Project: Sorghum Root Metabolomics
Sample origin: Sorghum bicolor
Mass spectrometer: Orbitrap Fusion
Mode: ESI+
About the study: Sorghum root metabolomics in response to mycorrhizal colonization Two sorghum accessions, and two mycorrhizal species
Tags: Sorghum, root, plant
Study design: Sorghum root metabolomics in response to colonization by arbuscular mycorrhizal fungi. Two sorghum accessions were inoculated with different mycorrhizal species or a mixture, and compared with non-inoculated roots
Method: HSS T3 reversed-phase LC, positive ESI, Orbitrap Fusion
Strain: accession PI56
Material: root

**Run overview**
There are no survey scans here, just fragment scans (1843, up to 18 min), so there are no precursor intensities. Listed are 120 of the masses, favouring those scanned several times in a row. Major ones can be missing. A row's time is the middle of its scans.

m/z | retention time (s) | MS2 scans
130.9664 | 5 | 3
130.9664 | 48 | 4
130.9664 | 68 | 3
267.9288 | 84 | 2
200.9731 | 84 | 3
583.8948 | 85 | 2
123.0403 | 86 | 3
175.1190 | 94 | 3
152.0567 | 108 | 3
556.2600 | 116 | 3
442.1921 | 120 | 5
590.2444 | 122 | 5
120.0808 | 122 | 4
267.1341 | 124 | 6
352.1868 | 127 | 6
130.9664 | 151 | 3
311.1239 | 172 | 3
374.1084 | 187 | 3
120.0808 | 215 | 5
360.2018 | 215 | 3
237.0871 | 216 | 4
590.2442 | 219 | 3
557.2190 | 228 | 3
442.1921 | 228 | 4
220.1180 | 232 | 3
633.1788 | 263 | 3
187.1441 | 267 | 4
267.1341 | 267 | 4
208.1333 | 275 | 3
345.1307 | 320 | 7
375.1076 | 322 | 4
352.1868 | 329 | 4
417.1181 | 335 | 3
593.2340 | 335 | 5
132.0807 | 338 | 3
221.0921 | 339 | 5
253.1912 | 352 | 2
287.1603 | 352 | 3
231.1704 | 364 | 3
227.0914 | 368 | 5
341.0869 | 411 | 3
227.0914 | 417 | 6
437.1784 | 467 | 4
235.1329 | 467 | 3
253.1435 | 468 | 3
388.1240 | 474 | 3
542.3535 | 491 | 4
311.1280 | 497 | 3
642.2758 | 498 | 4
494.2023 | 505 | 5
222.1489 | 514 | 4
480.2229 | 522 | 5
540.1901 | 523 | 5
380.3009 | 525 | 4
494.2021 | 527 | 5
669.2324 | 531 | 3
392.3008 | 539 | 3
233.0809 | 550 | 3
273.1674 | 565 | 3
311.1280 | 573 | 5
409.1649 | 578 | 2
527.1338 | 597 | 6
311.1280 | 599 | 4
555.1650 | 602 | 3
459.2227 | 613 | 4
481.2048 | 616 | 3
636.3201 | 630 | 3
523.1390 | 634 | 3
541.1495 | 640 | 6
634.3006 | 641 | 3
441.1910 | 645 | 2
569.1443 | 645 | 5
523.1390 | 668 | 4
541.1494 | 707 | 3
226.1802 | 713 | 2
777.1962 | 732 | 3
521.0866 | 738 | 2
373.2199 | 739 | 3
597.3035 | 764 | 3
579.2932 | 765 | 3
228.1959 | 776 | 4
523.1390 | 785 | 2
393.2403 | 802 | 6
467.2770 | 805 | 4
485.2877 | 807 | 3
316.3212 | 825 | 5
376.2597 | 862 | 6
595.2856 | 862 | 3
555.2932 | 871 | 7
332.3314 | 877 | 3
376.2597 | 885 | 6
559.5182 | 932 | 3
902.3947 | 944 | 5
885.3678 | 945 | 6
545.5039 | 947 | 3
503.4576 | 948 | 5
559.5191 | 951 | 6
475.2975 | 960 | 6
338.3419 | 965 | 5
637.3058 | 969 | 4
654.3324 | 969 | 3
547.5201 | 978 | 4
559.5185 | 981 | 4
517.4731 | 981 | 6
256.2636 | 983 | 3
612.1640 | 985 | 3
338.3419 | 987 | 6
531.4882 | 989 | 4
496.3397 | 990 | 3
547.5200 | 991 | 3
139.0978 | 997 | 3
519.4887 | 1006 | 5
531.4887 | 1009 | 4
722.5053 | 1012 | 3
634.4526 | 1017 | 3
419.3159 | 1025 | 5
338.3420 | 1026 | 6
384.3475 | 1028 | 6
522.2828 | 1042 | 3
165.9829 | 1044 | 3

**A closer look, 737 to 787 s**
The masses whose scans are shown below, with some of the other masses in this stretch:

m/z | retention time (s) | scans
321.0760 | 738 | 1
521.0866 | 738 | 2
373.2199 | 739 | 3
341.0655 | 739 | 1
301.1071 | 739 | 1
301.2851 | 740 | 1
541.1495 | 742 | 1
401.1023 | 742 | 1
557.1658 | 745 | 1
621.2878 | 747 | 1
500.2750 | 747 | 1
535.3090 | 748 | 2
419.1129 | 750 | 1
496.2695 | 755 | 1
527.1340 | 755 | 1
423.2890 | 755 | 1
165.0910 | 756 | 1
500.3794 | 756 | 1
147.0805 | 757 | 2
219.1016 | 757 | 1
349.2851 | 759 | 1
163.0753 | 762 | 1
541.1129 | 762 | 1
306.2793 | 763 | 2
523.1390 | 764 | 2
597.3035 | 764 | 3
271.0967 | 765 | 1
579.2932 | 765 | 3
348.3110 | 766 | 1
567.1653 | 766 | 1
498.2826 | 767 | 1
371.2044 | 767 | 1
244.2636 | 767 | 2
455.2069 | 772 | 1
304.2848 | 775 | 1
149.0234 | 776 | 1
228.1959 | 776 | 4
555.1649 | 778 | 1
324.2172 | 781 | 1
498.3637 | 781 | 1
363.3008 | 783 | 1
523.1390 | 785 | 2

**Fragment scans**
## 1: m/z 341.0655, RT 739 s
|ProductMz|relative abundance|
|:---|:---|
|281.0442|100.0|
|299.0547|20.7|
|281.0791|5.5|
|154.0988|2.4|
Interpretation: Ion formula C18H13O7+; adduct and structure open. (p = 0.99)

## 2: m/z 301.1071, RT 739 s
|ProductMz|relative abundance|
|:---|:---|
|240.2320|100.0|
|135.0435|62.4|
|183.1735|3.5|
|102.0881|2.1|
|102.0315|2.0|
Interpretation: Ion C17H17O5+, likely [M+H]+ of C17H16O5; structure open. Much of the strong signal is not assigned to this ion.

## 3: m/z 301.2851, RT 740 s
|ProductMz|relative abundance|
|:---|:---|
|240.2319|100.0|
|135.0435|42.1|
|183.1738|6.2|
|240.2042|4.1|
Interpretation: Assigned ions: 240.2319 C15H30NO+, 183.1738 C12H23O+. Ion formula probably C17H37N2O2+. (p = 0.53).
Ranked candidates for C17H36N2O2 [M+H]+:
lauramidopropyl dimethylamine oxide, CCCCCCCCCCCC(=O)NCCC[N+](C)(C)[O-] (42%)
none of these (58%)

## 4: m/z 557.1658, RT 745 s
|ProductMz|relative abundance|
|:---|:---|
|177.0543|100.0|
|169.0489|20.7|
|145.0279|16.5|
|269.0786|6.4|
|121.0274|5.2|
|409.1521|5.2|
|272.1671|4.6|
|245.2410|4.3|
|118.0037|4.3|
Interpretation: Peaks explained: 177.0543 C10H9O3+, 169.0489 C8H9O4+, 145.0279 C9H5O2+, 121.0274 C7H5O2+. Ion formula C28H29O12+; adduct and structure open. (p = 0.91) Likely class: Cinnamic acids and derivatives.

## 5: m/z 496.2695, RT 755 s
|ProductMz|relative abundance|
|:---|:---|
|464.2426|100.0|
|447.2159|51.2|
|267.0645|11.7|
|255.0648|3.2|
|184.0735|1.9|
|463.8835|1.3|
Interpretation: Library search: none. Tentative formulas, best first: C29H38NO6+ 0.88. Mass differences fit CH4O to 464.2426.

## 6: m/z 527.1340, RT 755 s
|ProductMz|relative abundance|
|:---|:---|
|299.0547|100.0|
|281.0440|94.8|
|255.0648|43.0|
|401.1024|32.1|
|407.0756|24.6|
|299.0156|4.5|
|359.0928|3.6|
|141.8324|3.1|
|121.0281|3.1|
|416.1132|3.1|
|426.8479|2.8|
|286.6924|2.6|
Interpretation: Assigned product ions: 407.0756 C22H15O8+, 299.0547 C16H11O6+, 281.0440 C16H9O5+, 255.0648 C15H11O4+. Ion C30H23O9+, likely [M+H]+ of C30H22O9; structure open. (p = 0.91).
Ranked candidates for C30H22O9 [M+H]+:
Daphnodorin A, O=C(c1c(O)cc(O)cc1O)c1c(-c2ccc(O)cc2)oc2cc(O)c3c(c12)OC(c1ccc(O)cc1)CC3 (48%)
none of these (52%)

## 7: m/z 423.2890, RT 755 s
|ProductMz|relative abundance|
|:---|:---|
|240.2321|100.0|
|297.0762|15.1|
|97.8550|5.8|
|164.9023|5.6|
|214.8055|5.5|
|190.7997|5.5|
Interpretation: [M+H]+ of C20H42N2O5S; a weak lead is CCCCCCCCCCCC(=O)NCCC[N+](C)(C)CC(O)CS(=O)(=O)[O-] or something close to it. (p = 0.69) Likely class: Fatty Acyls.

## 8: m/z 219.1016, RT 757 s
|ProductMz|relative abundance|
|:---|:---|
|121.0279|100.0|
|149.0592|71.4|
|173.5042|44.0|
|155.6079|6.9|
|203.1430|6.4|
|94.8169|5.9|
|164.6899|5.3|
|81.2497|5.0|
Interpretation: Ion formula C13H15O3+; adduct and structure open. (p = 0.99).
Ranked candidates for C13H16O4 [M+H-H2O]+:
4-(4-ethoxyphenyl)-2-methyl-4-oxobutanoic acid, CCOc1ccc(C(=O)CC(C)C(=O)O)cc1 (35%)
5-(4-ethoxyphenyl)-5-oxopentanoic acid, CCOc1ccc(C(=O)CCCC(=O)O)cc1 (9%)
4-(4-ethoxyphenyl)-3-methyl-4-oxobutanoic acid, CCOc1ccc(C(=O)C(C)CC(=O)O)cc1 (6%)
none of these (50%)

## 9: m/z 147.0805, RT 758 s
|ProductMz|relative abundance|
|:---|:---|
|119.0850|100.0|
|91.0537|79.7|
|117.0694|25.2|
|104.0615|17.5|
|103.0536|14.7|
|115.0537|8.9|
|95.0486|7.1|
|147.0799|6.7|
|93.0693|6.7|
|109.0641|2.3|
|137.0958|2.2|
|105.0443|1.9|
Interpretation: Tentatively 2,4,6-trimethylbenzoic acid, Cc1cc(C)c(C(=O)O)c(C)c1 (C10H12O2, [M+H-H2O]+). (p = 0.53). Likely class: Benzene and substituted derivatives.
Ranked candidates for C10H12O2 [M+H-H2O]+:
2,4,6-trimethylbenzoic acid, Cc1cc(C)c(C(=O)O)c(C)c1 (53%)
none of these (47%)

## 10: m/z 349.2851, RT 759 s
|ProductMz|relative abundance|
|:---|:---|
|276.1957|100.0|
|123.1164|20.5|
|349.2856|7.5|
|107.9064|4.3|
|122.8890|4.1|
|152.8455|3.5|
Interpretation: Fragments: 276.1957 C17H26NO2+, 123.1164 C9H15+. Ion C21H37N2O2+, likely [M+H]+ of C21H36N2O2; structure open. (p = 0.77)

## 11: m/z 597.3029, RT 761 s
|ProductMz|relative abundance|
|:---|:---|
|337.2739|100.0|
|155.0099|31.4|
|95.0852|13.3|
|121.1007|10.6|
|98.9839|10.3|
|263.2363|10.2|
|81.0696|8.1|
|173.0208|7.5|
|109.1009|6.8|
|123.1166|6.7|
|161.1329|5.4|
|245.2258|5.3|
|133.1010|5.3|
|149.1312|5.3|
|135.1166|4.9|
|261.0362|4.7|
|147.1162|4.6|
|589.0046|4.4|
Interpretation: Assigned product ions: 155.0099 C3H8O5P+, 95.0852 C7H11+. Ion formula C27H50O12P+; adduct and structure open.

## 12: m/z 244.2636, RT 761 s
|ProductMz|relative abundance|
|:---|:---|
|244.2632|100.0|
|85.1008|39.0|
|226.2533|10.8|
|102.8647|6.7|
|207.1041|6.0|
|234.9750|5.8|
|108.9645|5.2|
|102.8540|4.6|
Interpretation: Ion formula C15H34NO+; adduct and structure open.

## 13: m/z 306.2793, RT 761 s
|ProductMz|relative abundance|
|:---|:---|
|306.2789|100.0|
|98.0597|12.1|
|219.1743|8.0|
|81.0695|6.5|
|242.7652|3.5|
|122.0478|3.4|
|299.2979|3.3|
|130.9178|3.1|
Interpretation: Tentatively the lipid FA 16:2 amide of pyrrolidine (C20H35NO, [M+H]+). (p = 0.58)

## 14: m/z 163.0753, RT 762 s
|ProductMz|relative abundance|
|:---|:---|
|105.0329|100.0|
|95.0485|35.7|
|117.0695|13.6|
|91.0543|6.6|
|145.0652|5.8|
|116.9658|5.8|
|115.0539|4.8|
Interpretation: Ion formula C10H11O2+; adduct and structure open. (p = 1.00)

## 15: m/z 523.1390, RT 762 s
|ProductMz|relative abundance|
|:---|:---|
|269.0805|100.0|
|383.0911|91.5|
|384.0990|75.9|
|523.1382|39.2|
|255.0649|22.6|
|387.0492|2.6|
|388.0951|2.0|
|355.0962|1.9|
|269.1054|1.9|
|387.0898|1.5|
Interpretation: Ion formula probably C31H23O8+. (p = 0.62)

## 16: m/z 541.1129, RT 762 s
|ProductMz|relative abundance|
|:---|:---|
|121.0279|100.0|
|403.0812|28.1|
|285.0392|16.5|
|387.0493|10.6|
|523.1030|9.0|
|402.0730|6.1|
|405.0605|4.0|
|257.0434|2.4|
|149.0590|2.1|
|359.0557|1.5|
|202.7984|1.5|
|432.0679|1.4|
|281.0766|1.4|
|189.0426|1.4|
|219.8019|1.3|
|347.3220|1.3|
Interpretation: Assigned ions: 285.0392 C15H9O6+, 121.0279 C7H5O2+. Ion C30H21O10+, likely [M+H]+ of C30H20O10; structure open. (p = 0.86)

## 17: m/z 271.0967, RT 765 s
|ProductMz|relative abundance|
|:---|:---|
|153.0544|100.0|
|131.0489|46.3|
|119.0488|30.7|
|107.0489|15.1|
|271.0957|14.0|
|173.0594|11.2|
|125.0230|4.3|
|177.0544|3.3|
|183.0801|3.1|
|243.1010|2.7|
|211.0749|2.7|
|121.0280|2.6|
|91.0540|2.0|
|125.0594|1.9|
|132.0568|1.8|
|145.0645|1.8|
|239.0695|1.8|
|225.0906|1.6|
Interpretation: Ion C16H15O4+, likely [M+H]+ of C16H14O4; structure open. (p = 0.96) Likely class: Isoflavonoids.

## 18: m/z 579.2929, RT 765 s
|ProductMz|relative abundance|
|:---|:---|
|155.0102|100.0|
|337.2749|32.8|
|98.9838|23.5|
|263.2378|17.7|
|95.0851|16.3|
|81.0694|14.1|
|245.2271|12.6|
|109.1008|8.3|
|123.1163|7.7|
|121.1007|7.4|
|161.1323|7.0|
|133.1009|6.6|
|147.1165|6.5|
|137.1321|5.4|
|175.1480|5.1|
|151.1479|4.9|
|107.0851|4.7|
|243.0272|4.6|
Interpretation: Peaks explained: 155.0102 C3H8O5P+, 98.9838 H4O4P+, 95.0851 C7H11+. Ion formula probably C27H48O11P+. (p = 0.81) Likely class: Glycerophospholipids.

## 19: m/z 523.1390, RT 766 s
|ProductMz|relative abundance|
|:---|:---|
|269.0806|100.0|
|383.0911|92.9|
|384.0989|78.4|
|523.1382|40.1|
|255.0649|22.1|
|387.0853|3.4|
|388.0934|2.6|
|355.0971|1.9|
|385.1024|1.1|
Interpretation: Ion formula probably C31H23O8+. (p = 0.62)

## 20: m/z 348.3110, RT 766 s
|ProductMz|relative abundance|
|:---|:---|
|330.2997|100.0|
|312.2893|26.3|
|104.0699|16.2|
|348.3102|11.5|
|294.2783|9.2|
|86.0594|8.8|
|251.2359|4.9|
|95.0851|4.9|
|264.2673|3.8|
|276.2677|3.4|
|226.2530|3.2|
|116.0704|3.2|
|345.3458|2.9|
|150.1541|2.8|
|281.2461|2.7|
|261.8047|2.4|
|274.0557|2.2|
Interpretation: Ion C19H42NO4+, likely [M+H]+ of C19H41NO4; structure open. (p = 0.98)

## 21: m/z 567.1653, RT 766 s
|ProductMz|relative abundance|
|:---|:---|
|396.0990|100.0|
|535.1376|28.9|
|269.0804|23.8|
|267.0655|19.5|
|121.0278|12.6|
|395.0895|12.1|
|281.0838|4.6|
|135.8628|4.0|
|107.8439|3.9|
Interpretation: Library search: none. Tentative formulas, best first: C28H32NaO9S+ 0.30. Mass differences fit CH4O to 535.1376.

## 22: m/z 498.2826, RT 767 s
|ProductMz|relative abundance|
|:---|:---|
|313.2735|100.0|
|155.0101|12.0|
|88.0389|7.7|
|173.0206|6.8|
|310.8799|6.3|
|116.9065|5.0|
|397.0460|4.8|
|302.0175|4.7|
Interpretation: Fragment formulas: 313.2735 C19H37O3+, 173.0206 C3H10O6P+, 155.0101 C3H8O5P+, 88.0389 C3H6NO2+. Ion formula C22H45NO9P+; adduct and structure open. (p = 1.00) Likely class: Glycerophospholipids.

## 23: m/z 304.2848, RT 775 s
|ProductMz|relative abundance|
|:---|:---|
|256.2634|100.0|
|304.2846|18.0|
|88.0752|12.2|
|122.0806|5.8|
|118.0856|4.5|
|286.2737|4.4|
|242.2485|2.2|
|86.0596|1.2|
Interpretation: [M+H]+ of C17H37NO3; a weak lead is N,N-bis(2-hydroxyethyl)tridecan-1-amine oxide, CCCCCCCCCCCCC[N+]([O-])(CCO)CCO or something close to it. (p = 0.67)

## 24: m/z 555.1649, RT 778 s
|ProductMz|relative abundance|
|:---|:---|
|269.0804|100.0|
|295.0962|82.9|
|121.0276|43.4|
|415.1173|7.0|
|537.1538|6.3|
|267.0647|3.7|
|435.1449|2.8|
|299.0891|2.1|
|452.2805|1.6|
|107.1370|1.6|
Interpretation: Fragments: 295.0962 C18H15O4+, 269.0804 C16H13O4+. Best formula C32H26O9 as [M+H]+; not identified further.

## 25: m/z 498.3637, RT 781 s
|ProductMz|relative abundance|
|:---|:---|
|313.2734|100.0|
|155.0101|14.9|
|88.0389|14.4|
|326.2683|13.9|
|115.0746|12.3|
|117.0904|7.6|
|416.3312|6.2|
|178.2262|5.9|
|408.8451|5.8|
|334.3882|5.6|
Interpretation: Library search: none. No confident formula. By mass alone: 117.0904 C6H13O2+, 115.0746 C6H11O2+, 88.0389 C3H6NO2+.

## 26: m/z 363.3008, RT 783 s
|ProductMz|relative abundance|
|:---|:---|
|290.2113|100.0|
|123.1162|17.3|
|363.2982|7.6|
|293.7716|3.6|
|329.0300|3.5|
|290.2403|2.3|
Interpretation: Fragments: 290.2113 C18H28NO2+, 123.1162 C9H15+. Ion formula C22H39N2O2+; adduct and structure open. (p = 0.98)

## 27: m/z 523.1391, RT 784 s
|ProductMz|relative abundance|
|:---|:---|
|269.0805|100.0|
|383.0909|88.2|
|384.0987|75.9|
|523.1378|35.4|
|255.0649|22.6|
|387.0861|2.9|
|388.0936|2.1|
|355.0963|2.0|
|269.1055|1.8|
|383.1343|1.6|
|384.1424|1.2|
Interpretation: Fragment formulas: 383.0909 C24H15O5+, 269.0805 C16H13O4+, 255.0649 C15H11O4+. Ion formula probably C31H23O8+. (p = 0.62)

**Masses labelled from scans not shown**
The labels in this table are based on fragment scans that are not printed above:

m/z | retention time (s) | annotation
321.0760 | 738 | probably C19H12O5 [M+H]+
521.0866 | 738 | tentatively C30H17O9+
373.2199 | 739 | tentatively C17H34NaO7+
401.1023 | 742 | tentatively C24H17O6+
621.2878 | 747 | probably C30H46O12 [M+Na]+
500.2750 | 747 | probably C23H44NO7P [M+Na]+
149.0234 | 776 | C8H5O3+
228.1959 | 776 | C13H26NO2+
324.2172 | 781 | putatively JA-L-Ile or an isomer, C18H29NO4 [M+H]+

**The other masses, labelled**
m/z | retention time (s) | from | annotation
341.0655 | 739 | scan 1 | C18H13O7+
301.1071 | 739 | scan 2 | probably C17H16O5 [M+H]+ (the spectrum may be mixed)
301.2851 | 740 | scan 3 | tentatively C17H37N2O2+
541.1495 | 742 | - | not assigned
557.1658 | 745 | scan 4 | C28H29O12+
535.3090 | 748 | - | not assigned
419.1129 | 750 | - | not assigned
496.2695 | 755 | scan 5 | not assigned
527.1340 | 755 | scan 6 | probably C30H22O9 [M+H]+
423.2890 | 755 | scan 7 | tentatively CCCCCCCCCCCC(=O)NCCC[N+](C)(C)CC(O)CS(=O)(=O)[O-] or an isomer, C20H42N2O5S [M+H]+, usually a lab contaminant
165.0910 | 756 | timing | probably [M+H]+ of the molecule that gives 147.0805 (tentatively 2,4,6-trimethylbenzoic acid)
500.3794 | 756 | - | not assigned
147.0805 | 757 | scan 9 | tentatively 2,4,6-trimethylbenzoic acid, C10H12O2 [M+H-H2O]+
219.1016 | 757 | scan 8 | C13H15O3+
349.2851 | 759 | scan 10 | probably C21H36N2O2 [M+H]+
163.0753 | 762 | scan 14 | C10H11O2+
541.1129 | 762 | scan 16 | probably C30H20O10 [M+H]+
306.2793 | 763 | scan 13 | tentatively FA 16:2 amide of pyrrolidine, C20H35NO [M+H]+
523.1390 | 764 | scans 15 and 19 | tentatively C31H23O8+
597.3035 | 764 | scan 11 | probably C27H50O12P+
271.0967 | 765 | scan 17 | probably C16H14O4 [M+H]+
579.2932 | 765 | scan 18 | tentatively C27H48O11P+
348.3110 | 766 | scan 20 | probably C19H41NO4 [M+H]+
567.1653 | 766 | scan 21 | not assigned
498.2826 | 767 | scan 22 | C22H45NO9P+
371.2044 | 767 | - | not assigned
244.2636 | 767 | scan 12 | probably C15H34NO+
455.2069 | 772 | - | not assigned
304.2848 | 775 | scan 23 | tentatively N,N-bis(2-hydroxyethyl)tridecan-1-amine oxide or an isomer, C17H37NO3 [M+H]+, usually a lab contaminant
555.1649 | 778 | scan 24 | probably C32H26O9 [M+H]+
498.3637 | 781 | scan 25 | not assigned
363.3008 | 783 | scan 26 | C22H39N2O2+
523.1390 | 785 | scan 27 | tentatively C31H23O8+

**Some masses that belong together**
- At 757 s, 2 masses probably come from one molecule, tentatively 2,4,6-trimethylbenzoic acid (C10H12O2): 147.0805 [M+H-H2O]+ and 165.0910 [M+H]+.